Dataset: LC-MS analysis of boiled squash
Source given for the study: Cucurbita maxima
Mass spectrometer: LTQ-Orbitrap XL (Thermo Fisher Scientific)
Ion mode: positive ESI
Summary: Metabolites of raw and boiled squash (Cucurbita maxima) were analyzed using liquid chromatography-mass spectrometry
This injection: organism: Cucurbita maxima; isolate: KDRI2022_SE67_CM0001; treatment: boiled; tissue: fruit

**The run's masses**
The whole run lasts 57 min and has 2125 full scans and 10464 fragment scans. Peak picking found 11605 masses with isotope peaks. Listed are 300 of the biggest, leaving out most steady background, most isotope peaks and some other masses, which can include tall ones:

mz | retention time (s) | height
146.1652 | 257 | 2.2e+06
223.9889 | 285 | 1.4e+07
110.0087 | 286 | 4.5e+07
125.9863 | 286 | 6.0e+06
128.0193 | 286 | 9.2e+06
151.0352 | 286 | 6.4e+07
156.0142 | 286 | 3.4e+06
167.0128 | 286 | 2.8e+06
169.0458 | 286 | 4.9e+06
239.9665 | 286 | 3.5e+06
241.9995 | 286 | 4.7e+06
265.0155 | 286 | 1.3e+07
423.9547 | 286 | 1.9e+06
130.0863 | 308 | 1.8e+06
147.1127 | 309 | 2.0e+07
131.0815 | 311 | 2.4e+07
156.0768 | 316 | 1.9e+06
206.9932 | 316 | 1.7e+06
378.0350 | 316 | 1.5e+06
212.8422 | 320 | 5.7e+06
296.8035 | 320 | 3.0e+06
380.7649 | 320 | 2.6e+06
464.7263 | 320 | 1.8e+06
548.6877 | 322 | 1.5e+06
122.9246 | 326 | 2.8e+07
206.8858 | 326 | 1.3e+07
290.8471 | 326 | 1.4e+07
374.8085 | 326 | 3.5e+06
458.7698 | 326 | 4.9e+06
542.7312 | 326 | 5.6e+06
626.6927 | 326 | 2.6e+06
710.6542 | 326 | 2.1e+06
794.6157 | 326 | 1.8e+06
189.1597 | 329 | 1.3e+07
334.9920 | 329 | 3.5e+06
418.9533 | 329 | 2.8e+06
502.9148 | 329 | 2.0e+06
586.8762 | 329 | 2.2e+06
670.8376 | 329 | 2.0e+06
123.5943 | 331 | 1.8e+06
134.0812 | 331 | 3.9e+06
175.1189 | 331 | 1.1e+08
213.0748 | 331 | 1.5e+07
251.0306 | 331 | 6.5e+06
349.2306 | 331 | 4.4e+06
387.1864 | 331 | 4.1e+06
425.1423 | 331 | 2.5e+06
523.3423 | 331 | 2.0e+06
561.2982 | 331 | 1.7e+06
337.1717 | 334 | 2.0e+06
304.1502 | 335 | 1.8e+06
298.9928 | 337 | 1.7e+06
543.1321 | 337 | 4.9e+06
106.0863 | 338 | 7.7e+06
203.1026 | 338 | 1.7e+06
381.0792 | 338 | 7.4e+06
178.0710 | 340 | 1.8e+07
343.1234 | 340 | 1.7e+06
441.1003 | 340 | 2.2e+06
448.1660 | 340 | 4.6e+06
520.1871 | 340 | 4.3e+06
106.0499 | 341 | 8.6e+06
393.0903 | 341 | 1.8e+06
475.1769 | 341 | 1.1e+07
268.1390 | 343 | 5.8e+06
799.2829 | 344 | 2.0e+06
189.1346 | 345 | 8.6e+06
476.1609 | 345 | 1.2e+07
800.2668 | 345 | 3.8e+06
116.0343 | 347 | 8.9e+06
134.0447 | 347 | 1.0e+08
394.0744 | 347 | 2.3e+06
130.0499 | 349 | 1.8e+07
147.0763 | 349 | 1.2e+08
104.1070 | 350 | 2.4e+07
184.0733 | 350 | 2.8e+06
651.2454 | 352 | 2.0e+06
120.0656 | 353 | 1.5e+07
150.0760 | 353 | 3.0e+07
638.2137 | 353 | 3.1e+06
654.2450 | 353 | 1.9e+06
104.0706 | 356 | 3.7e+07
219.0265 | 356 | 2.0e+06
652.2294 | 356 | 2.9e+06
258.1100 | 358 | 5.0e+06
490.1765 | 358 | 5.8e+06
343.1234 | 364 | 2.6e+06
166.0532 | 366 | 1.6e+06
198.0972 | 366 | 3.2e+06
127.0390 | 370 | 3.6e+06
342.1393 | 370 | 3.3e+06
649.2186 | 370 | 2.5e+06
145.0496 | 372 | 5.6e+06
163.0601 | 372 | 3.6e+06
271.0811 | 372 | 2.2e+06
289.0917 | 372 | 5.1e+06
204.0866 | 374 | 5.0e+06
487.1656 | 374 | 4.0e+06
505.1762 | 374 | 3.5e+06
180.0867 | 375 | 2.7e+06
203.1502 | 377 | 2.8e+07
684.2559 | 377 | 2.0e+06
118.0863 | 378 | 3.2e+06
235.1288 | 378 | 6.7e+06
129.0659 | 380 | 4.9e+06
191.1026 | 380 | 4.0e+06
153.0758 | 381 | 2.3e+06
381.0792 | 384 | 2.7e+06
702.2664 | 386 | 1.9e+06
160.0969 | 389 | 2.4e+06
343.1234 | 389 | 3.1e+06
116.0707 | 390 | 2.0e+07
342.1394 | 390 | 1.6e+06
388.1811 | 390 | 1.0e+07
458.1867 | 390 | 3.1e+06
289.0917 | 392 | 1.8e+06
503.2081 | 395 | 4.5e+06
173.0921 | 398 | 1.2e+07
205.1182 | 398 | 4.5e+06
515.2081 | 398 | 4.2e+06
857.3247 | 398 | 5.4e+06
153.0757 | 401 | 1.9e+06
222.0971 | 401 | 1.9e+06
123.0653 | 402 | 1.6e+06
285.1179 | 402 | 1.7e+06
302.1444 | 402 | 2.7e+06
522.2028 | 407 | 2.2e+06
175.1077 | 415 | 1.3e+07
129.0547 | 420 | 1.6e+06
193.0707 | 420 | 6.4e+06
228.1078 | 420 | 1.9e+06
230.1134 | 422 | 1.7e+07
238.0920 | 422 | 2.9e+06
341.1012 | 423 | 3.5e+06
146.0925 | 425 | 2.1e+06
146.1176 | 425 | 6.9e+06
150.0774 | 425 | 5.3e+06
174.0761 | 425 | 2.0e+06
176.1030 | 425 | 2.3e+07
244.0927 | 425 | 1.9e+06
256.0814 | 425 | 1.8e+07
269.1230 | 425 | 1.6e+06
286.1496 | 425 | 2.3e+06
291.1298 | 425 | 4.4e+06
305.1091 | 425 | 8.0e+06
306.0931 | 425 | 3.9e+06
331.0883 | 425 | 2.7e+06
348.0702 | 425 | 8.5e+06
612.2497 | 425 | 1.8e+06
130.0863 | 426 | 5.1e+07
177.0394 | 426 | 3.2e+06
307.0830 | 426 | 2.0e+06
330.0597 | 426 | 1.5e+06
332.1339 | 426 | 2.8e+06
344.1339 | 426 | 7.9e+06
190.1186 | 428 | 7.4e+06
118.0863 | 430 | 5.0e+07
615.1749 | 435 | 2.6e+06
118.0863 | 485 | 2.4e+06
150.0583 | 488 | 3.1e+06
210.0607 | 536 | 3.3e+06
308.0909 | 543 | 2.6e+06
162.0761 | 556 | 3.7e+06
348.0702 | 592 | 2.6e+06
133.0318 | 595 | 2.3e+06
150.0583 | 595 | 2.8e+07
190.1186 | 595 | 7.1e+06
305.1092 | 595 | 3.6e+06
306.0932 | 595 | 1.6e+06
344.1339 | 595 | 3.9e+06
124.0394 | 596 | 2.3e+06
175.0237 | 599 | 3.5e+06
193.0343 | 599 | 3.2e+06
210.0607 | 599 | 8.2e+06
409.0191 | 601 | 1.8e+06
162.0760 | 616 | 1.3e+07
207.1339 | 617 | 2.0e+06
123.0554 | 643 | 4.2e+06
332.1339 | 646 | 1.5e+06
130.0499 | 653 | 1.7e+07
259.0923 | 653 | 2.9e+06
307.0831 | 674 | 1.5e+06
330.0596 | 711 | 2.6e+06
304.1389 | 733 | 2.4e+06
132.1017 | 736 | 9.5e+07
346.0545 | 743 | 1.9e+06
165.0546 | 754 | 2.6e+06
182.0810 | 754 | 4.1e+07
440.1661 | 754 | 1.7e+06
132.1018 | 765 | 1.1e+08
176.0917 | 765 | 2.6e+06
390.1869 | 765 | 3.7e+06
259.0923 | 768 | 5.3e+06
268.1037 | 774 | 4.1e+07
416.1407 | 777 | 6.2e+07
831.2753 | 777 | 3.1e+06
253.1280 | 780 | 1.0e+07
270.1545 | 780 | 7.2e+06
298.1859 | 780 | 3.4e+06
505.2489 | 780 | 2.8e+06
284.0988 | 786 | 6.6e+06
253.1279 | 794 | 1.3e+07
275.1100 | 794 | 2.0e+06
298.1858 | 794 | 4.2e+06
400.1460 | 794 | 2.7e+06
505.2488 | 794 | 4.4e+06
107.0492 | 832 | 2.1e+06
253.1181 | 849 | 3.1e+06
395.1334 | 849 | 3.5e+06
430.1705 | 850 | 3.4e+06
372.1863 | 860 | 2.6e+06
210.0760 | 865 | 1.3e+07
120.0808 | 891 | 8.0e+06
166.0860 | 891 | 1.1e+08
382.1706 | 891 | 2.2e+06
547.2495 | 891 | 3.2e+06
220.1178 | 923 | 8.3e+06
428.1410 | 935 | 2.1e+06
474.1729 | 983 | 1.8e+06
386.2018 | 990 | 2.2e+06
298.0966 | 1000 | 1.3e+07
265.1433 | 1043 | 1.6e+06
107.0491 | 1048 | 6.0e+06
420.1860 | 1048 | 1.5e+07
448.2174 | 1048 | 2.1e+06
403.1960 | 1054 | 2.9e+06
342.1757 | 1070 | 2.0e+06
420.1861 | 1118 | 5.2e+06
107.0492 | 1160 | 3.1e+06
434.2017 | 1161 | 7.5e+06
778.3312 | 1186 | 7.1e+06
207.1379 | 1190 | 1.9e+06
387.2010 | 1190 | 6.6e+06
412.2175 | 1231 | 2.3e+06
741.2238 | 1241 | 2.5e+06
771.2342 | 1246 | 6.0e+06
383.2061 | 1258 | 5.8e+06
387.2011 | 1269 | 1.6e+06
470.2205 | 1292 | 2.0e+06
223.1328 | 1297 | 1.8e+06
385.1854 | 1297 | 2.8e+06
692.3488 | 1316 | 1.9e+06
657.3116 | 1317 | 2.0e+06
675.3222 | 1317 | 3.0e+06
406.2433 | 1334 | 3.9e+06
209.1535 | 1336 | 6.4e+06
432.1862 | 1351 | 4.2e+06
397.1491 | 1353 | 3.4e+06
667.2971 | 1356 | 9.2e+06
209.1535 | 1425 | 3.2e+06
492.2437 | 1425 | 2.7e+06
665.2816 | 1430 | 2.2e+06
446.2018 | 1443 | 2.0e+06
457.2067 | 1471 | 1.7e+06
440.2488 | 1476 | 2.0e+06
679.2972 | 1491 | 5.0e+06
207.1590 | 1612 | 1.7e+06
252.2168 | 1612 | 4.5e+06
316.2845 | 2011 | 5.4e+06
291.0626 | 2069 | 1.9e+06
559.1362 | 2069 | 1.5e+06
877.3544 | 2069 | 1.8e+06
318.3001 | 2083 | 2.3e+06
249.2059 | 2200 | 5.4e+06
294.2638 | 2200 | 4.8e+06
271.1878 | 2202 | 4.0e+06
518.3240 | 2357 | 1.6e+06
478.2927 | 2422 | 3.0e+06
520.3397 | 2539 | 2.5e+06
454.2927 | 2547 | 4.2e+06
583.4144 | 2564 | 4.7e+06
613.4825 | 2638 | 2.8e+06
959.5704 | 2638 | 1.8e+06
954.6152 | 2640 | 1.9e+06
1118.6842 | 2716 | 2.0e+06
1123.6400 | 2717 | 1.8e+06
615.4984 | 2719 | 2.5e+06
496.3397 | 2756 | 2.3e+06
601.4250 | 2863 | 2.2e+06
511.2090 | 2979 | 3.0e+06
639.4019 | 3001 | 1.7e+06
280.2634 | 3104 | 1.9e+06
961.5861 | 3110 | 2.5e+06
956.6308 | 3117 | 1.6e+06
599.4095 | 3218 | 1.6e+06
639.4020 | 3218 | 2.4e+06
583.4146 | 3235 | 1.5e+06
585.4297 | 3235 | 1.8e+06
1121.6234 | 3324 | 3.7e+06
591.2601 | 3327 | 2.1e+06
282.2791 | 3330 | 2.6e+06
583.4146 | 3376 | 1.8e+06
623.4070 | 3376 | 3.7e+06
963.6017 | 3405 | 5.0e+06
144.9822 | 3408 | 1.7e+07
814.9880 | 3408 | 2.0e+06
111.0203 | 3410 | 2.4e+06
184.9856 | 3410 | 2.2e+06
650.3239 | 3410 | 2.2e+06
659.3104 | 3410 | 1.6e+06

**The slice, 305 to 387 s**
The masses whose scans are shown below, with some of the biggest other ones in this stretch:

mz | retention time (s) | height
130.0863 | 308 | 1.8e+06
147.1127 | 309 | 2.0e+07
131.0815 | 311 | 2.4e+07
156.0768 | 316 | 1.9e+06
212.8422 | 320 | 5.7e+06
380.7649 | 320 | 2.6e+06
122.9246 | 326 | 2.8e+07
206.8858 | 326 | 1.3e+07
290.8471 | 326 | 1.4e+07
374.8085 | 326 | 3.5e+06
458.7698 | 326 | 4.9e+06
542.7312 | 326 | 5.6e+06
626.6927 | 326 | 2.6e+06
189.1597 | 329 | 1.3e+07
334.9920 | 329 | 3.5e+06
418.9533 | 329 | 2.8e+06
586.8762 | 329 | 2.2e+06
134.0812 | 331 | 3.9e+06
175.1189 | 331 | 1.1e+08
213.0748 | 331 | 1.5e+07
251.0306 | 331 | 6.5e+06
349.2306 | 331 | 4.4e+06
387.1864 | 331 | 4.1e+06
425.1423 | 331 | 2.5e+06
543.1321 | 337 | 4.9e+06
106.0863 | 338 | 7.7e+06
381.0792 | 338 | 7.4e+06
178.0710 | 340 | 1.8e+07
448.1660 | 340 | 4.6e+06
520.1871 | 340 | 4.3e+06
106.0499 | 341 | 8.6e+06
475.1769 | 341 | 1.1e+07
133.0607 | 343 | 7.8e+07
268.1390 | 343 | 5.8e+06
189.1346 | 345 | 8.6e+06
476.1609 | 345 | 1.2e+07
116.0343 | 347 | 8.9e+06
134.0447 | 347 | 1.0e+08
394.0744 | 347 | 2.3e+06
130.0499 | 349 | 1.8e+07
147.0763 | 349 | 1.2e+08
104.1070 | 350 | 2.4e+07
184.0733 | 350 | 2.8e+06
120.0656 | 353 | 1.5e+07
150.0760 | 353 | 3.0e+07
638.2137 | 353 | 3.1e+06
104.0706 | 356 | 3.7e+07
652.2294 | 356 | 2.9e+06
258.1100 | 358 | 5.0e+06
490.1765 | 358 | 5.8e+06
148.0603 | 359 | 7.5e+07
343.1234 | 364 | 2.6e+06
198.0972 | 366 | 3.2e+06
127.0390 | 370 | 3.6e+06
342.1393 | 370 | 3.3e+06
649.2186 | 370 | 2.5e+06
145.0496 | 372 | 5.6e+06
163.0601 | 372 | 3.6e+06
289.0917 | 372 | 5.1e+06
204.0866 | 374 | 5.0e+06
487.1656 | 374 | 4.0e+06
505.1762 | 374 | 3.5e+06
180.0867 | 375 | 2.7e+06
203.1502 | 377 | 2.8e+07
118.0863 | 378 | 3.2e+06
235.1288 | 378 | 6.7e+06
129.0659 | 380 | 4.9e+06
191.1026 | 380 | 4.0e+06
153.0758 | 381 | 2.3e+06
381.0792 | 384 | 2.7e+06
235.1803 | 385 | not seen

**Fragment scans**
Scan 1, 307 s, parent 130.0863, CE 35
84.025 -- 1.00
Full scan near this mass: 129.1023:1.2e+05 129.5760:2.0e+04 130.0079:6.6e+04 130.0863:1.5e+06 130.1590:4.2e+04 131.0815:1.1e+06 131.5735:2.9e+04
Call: Tentative composition C6H12NO2+. Some main peaks are unassigned, so the spectrum may be mixed.

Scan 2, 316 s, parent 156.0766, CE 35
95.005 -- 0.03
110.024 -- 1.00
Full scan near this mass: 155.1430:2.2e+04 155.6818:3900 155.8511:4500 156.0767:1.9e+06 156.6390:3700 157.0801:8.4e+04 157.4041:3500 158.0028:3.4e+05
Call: Tentative composition C6H10N3O2+.
Annotated peaks: 110.024 = C5H4NO2+ loss of CH6N2

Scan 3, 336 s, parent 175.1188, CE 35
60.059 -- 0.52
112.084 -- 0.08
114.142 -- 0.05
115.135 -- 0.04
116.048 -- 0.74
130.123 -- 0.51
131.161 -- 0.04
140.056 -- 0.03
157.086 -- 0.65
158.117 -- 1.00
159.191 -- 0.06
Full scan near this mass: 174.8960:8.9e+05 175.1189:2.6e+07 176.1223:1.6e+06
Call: Tentatively Arginine, NC(N)=NCCCC(N)C(=O)O or a related isomer (C6H14N4O2, [M+H]+).
Chance of each structure for C6H14N4O2 [M+H]+: Arginine, NC(N)=NCCCC(N)C(=O)O, p=30%; none of these, p=70%

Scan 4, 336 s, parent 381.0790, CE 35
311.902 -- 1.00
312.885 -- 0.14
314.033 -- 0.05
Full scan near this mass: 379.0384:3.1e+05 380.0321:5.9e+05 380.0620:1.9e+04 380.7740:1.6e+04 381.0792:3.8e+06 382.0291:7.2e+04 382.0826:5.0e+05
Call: Reads as inorganic or metal-containing ion.

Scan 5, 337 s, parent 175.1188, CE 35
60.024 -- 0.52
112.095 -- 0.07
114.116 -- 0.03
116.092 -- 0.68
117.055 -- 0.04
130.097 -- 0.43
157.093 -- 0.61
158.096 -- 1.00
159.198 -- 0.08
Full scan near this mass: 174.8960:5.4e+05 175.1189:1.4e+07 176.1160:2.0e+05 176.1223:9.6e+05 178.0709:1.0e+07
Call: Tentative composition C6H15N4O2+. A better scan would help confirm this. Some main peaks are unassigned, so the spectrum may be mixed.

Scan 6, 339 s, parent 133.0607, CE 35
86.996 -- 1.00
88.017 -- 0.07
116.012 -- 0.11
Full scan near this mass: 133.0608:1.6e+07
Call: Tentative composition C4H9N2O3+. A better scan would help confirm this.

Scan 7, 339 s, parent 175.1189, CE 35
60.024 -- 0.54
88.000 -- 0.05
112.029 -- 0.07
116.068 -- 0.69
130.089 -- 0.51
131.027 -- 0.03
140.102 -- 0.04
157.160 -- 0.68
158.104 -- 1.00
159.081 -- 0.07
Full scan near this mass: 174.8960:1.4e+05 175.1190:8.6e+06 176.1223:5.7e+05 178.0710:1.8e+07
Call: Tentative composition C6H15N4O2+. A better scan would help confirm this. Some main peaks are unassigned, so the spectrum may be mixed.

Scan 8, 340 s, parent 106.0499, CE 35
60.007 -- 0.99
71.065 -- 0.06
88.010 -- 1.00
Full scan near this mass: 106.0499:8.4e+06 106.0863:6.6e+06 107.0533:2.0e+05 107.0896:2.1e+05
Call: Tentative composition C3H8NO3+. Some main peaks are unassigned, so the spectrum may be mixed.

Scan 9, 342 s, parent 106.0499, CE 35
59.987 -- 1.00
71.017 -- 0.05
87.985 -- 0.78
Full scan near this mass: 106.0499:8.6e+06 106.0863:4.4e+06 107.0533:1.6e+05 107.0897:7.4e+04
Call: Tentative composition C3H8NO3+. Some main peaks are unassigned, so the spectrum may be mixed.

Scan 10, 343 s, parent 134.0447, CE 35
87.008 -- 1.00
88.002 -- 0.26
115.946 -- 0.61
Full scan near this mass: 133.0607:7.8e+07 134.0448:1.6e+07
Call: Tentative composition C4H8NO4+.
Annotated peaks: 88.002 = C2H2NO3+ loss of C2H6O; 87.008 = C3H3O3+ loss of CH5NO

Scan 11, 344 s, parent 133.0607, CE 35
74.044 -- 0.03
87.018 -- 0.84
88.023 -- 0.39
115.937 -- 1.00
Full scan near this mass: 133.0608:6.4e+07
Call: Tentative composition C4H9N2O3+. Some main peaks are unassigned, so the spectrum may be mixed.

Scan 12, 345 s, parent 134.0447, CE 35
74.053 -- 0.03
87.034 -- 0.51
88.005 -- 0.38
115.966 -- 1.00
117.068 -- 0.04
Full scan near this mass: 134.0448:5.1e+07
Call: Tentative composition C4H8NO4+. Some main peaks are unassigned, so the spectrum may be mixed.

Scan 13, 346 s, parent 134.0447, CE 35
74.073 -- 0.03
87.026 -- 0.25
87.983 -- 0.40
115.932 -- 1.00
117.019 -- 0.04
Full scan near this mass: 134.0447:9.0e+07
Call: Tentative composition C4H8NO4+. A better scan would help confirm this. Some main peaks are unassigned, so the spectrum may be mixed.

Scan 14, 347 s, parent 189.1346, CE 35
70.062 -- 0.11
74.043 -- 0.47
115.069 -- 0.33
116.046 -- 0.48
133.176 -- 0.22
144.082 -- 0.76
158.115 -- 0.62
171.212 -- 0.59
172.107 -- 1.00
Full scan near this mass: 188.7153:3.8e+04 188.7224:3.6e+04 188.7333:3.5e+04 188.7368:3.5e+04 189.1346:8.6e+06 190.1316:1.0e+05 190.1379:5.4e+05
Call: Tentative composition C7H17N4O2+. Some main peaks are unassigned, so the spectrum may be mixed.

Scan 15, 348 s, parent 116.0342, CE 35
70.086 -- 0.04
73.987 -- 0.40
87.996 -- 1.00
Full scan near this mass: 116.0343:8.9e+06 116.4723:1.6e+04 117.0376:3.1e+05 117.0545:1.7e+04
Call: Tentative composition C4H6NO3+. Some main peaks are unassigned, so the spectrum may be mixed.

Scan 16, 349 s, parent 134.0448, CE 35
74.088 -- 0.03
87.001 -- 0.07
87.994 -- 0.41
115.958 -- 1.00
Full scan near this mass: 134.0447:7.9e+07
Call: Tentative composition C4H8NO4+. A better scan would help confirm this. Some main peaks are unassigned, so the spectrum may be mixed.

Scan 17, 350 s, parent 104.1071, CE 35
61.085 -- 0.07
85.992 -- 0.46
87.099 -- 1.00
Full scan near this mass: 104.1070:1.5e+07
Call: Tentative composition C5H14NO+. A better scan would help confirm this. Some main peaks are unassigned, so the spectrum may be mixed.

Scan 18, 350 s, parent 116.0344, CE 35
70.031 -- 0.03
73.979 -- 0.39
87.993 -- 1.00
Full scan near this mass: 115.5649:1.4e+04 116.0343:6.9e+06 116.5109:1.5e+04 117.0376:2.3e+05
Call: Tentative composition C4H6NO3+. Another ion of the same compound would help confirm this. Some main peaks are unassigned, so the spectrum may be mixed.

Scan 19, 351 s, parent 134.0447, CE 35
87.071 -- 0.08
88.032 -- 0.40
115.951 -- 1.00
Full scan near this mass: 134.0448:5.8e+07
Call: Tentative composition C4H8NO4+. A better scan would help confirm this. Some main peaks are unassigned, so the spectrum may be mixed.

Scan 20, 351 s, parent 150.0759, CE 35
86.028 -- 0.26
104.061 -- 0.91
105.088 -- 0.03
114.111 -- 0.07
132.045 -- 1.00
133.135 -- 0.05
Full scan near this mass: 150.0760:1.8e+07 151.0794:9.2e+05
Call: The ion is C5H12NO4+. A better scan would help confirm this. Some main peaks are unassigned, so the spectrum may be mixed.

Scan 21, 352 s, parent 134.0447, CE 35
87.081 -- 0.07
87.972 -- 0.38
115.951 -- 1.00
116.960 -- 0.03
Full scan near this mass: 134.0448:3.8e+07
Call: Tentative composition C4H8NO4+. A better scan would help confirm this. Some main peaks are unassigned, so the spectrum may be mixed.

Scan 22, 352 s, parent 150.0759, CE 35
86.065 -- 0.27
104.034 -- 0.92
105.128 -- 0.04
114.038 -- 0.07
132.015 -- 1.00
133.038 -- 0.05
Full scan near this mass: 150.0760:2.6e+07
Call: Tentative composition C5H12NO4+. Some main peaks are unassigned, so the spectrum may be mixed.

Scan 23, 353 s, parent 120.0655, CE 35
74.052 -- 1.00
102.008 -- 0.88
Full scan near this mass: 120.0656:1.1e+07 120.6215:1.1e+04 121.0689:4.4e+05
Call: Tentative composition C4H10NO3+. Some main peaks are unassigned, so the spectrum may be mixed.

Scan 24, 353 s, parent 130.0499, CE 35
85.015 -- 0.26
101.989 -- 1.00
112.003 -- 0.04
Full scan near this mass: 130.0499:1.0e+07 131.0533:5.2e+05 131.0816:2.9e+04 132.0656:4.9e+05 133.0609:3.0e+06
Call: Tentative composition C5H8NO3+. Some main peaks are unassigned, so the spectrum may be mixed.

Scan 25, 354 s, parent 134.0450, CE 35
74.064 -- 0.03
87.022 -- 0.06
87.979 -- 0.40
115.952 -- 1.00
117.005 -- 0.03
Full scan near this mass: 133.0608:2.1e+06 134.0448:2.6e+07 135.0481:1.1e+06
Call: Tentative composition C4H8NO4+. A better scan would help confirm this. Some main peaks are unassigned, so the spectrum may be mixed.

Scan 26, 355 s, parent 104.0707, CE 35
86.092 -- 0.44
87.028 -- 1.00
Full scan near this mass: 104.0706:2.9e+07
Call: Tentative composition C4H10NO2+. A better scan would help confirm this. Some main peaks are unassigned, so the spectrum may be mixed.

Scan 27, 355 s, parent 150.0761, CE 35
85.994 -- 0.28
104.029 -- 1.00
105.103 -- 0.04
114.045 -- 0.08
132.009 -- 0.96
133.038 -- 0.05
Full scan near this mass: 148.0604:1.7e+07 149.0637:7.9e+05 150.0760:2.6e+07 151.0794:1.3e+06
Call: The ion is C5H12NO4+. A better scan would help confirm this. Some main peaks are unassigned, so the spectrum may be mixed.

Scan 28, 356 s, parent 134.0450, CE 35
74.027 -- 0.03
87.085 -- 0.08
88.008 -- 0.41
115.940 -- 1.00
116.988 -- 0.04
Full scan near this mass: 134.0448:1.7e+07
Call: Tentative composition C4H8NO4+. A better scan would help confirm this. Some main peaks are unassigned, so the spectrum may be mixed.

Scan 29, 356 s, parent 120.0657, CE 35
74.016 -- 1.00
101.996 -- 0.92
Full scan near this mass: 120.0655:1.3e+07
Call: Tentative composition C4H10NO3+. A better scan would help confirm this. Some main peaks are unassigned, so the spectrum may be mixed.

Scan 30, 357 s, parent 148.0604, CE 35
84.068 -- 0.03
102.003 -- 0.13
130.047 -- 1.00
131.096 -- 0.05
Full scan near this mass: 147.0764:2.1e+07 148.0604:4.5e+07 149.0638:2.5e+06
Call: The ion is C5H10NO4+. A better scan would help confirm this.

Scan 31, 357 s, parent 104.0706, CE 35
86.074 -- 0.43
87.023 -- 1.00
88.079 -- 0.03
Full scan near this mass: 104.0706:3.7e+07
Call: Tentative composition C4H10NO2+. Some main peaks are unassigned, so the spectrum may be mixed.

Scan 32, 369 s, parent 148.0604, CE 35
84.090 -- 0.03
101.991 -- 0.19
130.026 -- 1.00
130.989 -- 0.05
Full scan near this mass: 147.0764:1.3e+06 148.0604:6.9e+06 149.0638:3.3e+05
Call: The ion is C5H10NO4+.

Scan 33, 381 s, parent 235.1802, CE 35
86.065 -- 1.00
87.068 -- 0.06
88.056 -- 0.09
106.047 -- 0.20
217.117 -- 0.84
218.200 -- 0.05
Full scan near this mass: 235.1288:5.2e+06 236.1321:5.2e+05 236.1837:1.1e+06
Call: Tentative composition C14H23N2O+. Some main peaks are unassigned, so the spectrum may be mixed.

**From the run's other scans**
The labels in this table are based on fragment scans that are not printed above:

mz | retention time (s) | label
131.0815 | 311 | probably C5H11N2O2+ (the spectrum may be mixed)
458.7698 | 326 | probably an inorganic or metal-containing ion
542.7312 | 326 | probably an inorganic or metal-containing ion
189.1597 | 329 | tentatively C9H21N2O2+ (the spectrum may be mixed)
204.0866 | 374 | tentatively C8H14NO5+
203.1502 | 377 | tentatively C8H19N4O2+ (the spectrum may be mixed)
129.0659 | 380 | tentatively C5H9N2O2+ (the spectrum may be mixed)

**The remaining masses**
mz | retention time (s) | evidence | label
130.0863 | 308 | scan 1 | tentatively C6H12NO2+ (the spectrum may be mixed)
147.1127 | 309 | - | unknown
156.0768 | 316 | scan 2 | tentatively C6H10N3O2+
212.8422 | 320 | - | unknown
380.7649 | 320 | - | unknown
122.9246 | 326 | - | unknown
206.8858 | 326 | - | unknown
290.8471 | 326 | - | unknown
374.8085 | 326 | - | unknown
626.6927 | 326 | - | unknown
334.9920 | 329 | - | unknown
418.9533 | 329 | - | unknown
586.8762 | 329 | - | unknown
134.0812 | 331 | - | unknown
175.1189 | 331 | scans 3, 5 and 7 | tentatively Arginine or an isomer, C6H14N4O2 [M+H]+
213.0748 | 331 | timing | probably [M+K]+ of the molecule that gives 175.1189 (tentatively Arginine or an isomer)
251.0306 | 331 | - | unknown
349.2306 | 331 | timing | probably [2M+H]+ of the molecule that gives 175.1189 (tentatively Arginine or an isomer)
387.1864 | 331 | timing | probably [2M+K]+ of the molecule that gives 175.1189 (tentatively Arginine or an isomer)
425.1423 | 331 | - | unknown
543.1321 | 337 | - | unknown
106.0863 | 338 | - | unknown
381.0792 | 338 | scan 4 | probably an inorganic or metal-containing ion
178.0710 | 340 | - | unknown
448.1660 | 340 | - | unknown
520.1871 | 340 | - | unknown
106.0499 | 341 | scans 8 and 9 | tentatively C3H8NO3+ (the spectrum may be mixed)
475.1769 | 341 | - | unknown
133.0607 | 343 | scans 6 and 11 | tentatively C4H9N2O3+
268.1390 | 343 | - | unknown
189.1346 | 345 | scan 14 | tentatively C7H17N4O2+ (the spectrum may be mixed)
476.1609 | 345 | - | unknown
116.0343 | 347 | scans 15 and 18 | tentatively C4H6NO3+ (the spectrum may be mixed)
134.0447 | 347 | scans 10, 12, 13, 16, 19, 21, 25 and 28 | tentatively C4H8NO4+
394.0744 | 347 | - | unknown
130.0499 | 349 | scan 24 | tentatively C5H8NO3+ (the spectrum may be mixed)
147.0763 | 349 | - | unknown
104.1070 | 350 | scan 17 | tentatively C5H14NO+ (the spectrum may be mixed)
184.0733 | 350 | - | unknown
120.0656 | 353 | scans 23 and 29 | tentatively C4H10NO3+ (the spectrum may be mixed)
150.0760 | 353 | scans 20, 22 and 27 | probably C5H12NO4+ (the spectrum may be mixed)
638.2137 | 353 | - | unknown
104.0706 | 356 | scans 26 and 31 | tentatively C4H10NO2+ (the spectrum may be mixed)
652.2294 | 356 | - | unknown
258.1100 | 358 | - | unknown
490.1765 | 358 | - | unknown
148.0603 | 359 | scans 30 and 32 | probably C5H10NO4+
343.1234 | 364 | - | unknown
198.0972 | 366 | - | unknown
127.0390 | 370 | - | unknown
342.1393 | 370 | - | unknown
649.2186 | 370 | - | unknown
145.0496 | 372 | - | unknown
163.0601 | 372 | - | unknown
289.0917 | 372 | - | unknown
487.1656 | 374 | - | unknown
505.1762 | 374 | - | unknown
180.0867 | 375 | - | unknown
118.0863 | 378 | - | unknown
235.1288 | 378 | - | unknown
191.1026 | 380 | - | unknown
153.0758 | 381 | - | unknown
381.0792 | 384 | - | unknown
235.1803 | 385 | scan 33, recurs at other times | tentatively C14H23N2O+ (the spectrum may be mixed) (not in the survey scan, so doubtful) (perhaps background, or a peak's tail)

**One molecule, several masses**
- At 331 s, 4 masses probably come from one molecule, tentatively Arginine or an isomer (C6H14N4O2): 175.1189 [M+H]+, 213.0748 [M+K]+, 349.2306 [2M+H]+ and 387.1864 [2M+K]+.